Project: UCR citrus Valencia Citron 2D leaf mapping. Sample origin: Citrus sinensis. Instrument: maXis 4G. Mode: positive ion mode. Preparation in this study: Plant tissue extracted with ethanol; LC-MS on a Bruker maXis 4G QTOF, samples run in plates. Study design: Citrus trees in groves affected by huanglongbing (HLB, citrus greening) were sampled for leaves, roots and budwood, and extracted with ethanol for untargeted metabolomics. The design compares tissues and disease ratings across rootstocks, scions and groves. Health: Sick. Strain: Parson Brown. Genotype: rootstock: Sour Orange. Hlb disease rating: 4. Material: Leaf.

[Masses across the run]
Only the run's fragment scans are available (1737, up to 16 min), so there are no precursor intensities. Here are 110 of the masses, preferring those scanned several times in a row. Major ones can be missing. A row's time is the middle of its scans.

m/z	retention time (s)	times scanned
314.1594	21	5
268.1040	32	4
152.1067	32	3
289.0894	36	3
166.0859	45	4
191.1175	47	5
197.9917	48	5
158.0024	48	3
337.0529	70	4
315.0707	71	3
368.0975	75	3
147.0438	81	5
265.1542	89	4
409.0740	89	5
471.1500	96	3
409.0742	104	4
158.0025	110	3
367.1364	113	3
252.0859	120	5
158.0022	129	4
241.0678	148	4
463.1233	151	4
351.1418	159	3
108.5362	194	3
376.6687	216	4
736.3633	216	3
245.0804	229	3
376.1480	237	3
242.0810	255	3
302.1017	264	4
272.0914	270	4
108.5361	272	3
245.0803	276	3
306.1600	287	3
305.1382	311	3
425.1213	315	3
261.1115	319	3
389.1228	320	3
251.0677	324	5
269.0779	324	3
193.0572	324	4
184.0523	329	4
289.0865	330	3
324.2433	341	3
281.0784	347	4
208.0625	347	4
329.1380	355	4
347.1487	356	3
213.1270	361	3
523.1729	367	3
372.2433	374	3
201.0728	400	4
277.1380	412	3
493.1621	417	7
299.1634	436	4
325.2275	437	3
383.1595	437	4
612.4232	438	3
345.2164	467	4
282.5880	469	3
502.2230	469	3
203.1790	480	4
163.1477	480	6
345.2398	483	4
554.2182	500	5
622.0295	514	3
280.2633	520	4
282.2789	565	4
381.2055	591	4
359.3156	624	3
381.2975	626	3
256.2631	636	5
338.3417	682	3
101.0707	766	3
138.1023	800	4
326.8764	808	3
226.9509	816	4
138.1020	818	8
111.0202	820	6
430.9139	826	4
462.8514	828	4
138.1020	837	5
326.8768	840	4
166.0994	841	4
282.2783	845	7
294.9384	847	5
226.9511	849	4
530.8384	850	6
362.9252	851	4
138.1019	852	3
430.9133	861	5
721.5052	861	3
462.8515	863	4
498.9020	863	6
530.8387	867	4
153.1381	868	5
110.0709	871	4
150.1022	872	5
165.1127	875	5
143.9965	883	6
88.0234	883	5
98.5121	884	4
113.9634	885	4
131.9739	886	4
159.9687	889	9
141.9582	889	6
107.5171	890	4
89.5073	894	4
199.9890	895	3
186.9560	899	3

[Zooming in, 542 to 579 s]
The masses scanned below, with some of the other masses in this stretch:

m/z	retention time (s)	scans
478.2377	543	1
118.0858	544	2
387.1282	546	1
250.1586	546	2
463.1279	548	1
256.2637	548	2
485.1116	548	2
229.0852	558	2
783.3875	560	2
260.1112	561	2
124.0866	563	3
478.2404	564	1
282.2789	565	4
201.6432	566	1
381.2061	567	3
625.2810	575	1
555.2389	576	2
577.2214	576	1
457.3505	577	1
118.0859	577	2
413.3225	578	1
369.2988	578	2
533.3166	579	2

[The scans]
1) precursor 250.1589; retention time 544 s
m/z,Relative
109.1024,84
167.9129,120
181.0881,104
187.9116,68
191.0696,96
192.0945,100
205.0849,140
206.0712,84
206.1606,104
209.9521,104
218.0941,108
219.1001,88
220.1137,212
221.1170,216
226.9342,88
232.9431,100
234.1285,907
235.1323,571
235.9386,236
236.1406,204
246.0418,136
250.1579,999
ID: Composition C18H20N+; not identified further. A better scan would help confirm this.

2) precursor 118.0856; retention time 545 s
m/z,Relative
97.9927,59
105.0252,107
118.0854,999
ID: Best ion formula, uncertain: C5H12NO2+. A better scan would help confirm this.

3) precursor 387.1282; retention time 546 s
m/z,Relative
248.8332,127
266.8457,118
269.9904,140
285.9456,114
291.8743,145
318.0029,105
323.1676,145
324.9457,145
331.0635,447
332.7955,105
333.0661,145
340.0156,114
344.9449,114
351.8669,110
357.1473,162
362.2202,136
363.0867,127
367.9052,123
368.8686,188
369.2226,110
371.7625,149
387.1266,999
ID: Best ion formula, uncertain: C22H19N4OS+. A better scan would help confirm this. Some main peaks are unassigned, so the spectrum may be mixed.

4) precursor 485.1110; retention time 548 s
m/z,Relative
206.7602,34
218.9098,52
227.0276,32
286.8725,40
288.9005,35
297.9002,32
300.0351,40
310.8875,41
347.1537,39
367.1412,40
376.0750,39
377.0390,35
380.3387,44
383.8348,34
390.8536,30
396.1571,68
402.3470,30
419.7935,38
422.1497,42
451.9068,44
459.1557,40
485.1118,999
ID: Best ion formula, uncertain: C23H21F3N2NaO3S+. Another ion of the same compound would help confirm this.

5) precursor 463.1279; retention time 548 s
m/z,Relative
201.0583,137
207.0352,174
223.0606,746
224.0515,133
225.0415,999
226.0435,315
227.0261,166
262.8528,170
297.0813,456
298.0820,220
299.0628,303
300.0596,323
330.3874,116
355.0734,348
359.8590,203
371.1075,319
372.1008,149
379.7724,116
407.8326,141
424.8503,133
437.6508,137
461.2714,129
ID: Likely siloxane background ion. (p = 0.69)

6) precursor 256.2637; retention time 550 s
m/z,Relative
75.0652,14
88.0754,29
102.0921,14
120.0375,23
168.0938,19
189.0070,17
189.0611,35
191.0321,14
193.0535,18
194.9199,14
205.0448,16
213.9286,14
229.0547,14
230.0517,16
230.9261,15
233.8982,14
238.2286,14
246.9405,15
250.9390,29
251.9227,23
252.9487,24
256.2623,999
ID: Best ion formula, uncertain: C16H34NO+. A better scan would help confirm this.

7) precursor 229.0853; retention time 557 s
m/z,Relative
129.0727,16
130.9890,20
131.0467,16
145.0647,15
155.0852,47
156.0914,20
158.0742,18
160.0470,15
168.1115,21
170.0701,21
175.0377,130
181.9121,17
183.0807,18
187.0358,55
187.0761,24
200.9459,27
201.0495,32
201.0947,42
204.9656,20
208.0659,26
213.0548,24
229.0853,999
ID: Composition C14H13O3+; not identified further.

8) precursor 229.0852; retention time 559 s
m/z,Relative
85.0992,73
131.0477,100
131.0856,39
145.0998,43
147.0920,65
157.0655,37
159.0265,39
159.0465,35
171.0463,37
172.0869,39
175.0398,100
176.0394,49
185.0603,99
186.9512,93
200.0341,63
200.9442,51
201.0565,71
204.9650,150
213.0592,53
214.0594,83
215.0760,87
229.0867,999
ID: Composition C14H13O3+; not identified further. A better scan would help confirm this.

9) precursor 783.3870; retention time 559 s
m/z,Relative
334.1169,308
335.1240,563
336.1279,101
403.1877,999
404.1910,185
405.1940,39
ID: Best ion formula, uncertain: C48H56NaO8+. (p = 0.86). Likely class: Coumarins and derivatives.
Peak assignments:
  m/z 334.1169 C19H19NaO4+•
  m/z 335.1240 C19H20NaO4+

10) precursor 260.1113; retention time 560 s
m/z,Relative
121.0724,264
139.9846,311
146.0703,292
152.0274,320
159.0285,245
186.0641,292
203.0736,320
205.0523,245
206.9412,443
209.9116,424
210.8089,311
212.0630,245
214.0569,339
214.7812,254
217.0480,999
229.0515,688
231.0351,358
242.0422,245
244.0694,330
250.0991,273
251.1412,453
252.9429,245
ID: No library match. No confident formula. By mass alone: 159.0285 C6H7O5+, 146.0703 C8H8N3+.

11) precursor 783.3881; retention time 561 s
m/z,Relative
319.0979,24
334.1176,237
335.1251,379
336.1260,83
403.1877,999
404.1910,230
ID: Best ion formula, uncertain: C48H56NaO8+. (p = 0.86). Likely class: Coumarins and derivatives.
Peak assignments:
  m/z 334.1176 C19H19NaO4+•
  m/z 335.1251 C19H20NaO4+

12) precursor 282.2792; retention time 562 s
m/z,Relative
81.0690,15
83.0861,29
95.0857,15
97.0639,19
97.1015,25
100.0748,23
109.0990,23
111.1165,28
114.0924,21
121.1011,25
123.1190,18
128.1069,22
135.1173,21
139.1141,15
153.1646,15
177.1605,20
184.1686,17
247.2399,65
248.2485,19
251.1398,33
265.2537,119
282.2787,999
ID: Composition C18H36NO+; not identified further.

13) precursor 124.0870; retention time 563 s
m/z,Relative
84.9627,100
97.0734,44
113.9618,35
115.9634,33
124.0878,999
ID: Composition C6H10N3+; not identified further. A better scan would help confirm this.

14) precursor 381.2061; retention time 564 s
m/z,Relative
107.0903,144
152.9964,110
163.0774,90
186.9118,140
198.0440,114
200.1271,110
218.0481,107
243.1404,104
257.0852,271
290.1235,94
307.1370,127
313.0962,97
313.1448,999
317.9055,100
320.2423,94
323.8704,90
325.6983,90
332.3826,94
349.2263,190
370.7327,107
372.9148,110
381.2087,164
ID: Best ion formula, uncertain: C24H29O4+. A better scan would help confirm this. Some main peaks are unassigned, so the spectrum may be mixed.

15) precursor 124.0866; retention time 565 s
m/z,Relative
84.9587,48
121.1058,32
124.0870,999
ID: Composition C6H10N3+; not identified further. A better scan would help confirm this.

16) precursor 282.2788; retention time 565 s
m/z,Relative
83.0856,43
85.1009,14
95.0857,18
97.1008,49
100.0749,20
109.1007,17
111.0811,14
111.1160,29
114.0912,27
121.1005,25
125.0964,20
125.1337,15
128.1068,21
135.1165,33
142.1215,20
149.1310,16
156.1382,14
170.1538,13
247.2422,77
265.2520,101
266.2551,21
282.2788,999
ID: A weak lead: FA 18:1 amide, C18H35NO, [M+H]+. (p = 0.51).
Peak assignments:
  m/z 83.0856 C6H11+
  m/z 85.1009 C6H13+
  m/z 95.0857 C7H11+
  m/z 97.1008 C7H13+
  m/z 100.0749 C5H10NO+
  m/z 109.1007 C8H13+
  m/z 111.0811 C7H11O+
  m/z 111.1160 C8H15+
  m/z 114.0912 C6H12NO+
  m/z 121.1005 C9H13+
  m/z 125.0964 C8H13O+
  m/z 128.1068 C7H14NO+
  m/z 135.1165 C10H15+
  m/z 142.1215 C8H16NO+
  m/z 156.1382 C9H18NO+
  m/z 170.1538 C10H20NO+
  m/z 247.2422 C18H31+ (H2O + NH3 lost)
  m/z 265.2520 C18H33O+ (NH3 lost)
  m/z 282.2788 C18H36NO+ precursor

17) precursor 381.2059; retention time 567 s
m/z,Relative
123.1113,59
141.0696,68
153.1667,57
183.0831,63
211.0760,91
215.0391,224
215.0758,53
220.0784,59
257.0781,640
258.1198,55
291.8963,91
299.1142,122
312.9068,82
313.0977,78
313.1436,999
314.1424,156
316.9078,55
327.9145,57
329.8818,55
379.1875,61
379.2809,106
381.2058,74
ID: Best ion formula, uncertain: C24H29O4+. A better scan would help confirm this.

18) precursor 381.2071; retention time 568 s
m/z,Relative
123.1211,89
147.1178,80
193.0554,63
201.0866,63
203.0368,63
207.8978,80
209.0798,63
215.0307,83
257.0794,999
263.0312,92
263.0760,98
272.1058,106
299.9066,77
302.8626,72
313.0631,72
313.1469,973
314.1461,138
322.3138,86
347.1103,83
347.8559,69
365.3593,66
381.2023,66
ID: Best ion formula, uncertain: C24H29O4+. A better scan would help confirm this.

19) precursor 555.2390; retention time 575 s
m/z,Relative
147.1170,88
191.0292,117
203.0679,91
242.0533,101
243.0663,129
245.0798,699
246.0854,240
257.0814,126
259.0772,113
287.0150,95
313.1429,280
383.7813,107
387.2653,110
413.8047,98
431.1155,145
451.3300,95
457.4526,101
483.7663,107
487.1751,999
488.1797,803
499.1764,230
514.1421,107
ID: Ion C34H35O7+, likely [M+H]+ of C34H34O7; structure open. A better scan would help confirm this. (p = 0.74).
Peak assignments:
  m/z 147.1170 C11H15+
  m/z 245.0798 C14H13O4+
  m/z 257.0814 C15H13O4+
  m/z 313.1429 C19H21O4+
  m/z 487.1751 C29H27O7+ (C5H8 lost)
  m/z 488.1797 C29H28O7+•

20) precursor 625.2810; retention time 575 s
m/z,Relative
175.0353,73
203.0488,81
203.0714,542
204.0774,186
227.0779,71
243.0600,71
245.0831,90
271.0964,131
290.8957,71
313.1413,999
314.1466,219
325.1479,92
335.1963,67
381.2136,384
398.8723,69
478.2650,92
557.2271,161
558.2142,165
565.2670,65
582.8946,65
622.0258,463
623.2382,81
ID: Best ion formula, uncertain: C38H41O8+. A better scan would help confirm this.

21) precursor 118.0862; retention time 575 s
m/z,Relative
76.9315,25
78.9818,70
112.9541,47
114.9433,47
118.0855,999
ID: Composition C5H12NO2+; not identified further.

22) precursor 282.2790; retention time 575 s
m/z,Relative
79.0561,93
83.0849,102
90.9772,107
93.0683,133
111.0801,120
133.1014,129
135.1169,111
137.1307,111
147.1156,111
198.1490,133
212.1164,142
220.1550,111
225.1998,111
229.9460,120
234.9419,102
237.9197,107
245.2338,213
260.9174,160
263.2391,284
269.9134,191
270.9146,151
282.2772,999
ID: Best ion formula, uncertain: C18H36NO+. Some main peaks are unassigned, so the spectrum may be mixed.

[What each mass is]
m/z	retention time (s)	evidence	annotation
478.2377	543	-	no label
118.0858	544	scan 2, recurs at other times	tentatively C5H12NO2+ (perhaps background, or a peak's tail)
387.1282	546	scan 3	tentatively C22H19N4OS+ (the spectrum may be mixed)
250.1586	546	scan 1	probably C18H20N+
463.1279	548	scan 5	probably a siloxane background ion
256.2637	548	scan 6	tentatively C16H34NO+
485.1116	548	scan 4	tentatively C23H21F3N2NaO3S+
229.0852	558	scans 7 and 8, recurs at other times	probably C14H13O3+ (perhaps background, or a peak's tail)
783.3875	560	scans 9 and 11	tentatively C48H56NaO8+
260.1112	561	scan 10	no label
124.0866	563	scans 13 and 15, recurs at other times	probably C6H10N3+ (perhaps background, or a peak's tail)
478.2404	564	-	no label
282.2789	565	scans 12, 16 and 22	tentatively FA 18:1 amide, C18H35NO [M+H]+, usually a lab contaminant
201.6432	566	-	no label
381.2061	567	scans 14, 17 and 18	tentatively C24H29O4+ (the spectrum may be mixed)
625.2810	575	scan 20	tentatively C38H41O8+
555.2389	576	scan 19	probably C34H34O7 [M+H]+
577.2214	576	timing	probably [M+Na]+ of the molecule that gives 555.2389 (C34H34O7)
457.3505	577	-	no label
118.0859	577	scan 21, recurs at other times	probably C5H12NO2+ (perhaps background, or a peak's tail)
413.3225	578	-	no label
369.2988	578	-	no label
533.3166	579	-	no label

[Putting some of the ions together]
- At 576 s, 2 masses probably come from one molecule, C34H34O7: 555.2389 [M+H]+ and 577.2214 [M+Na]+.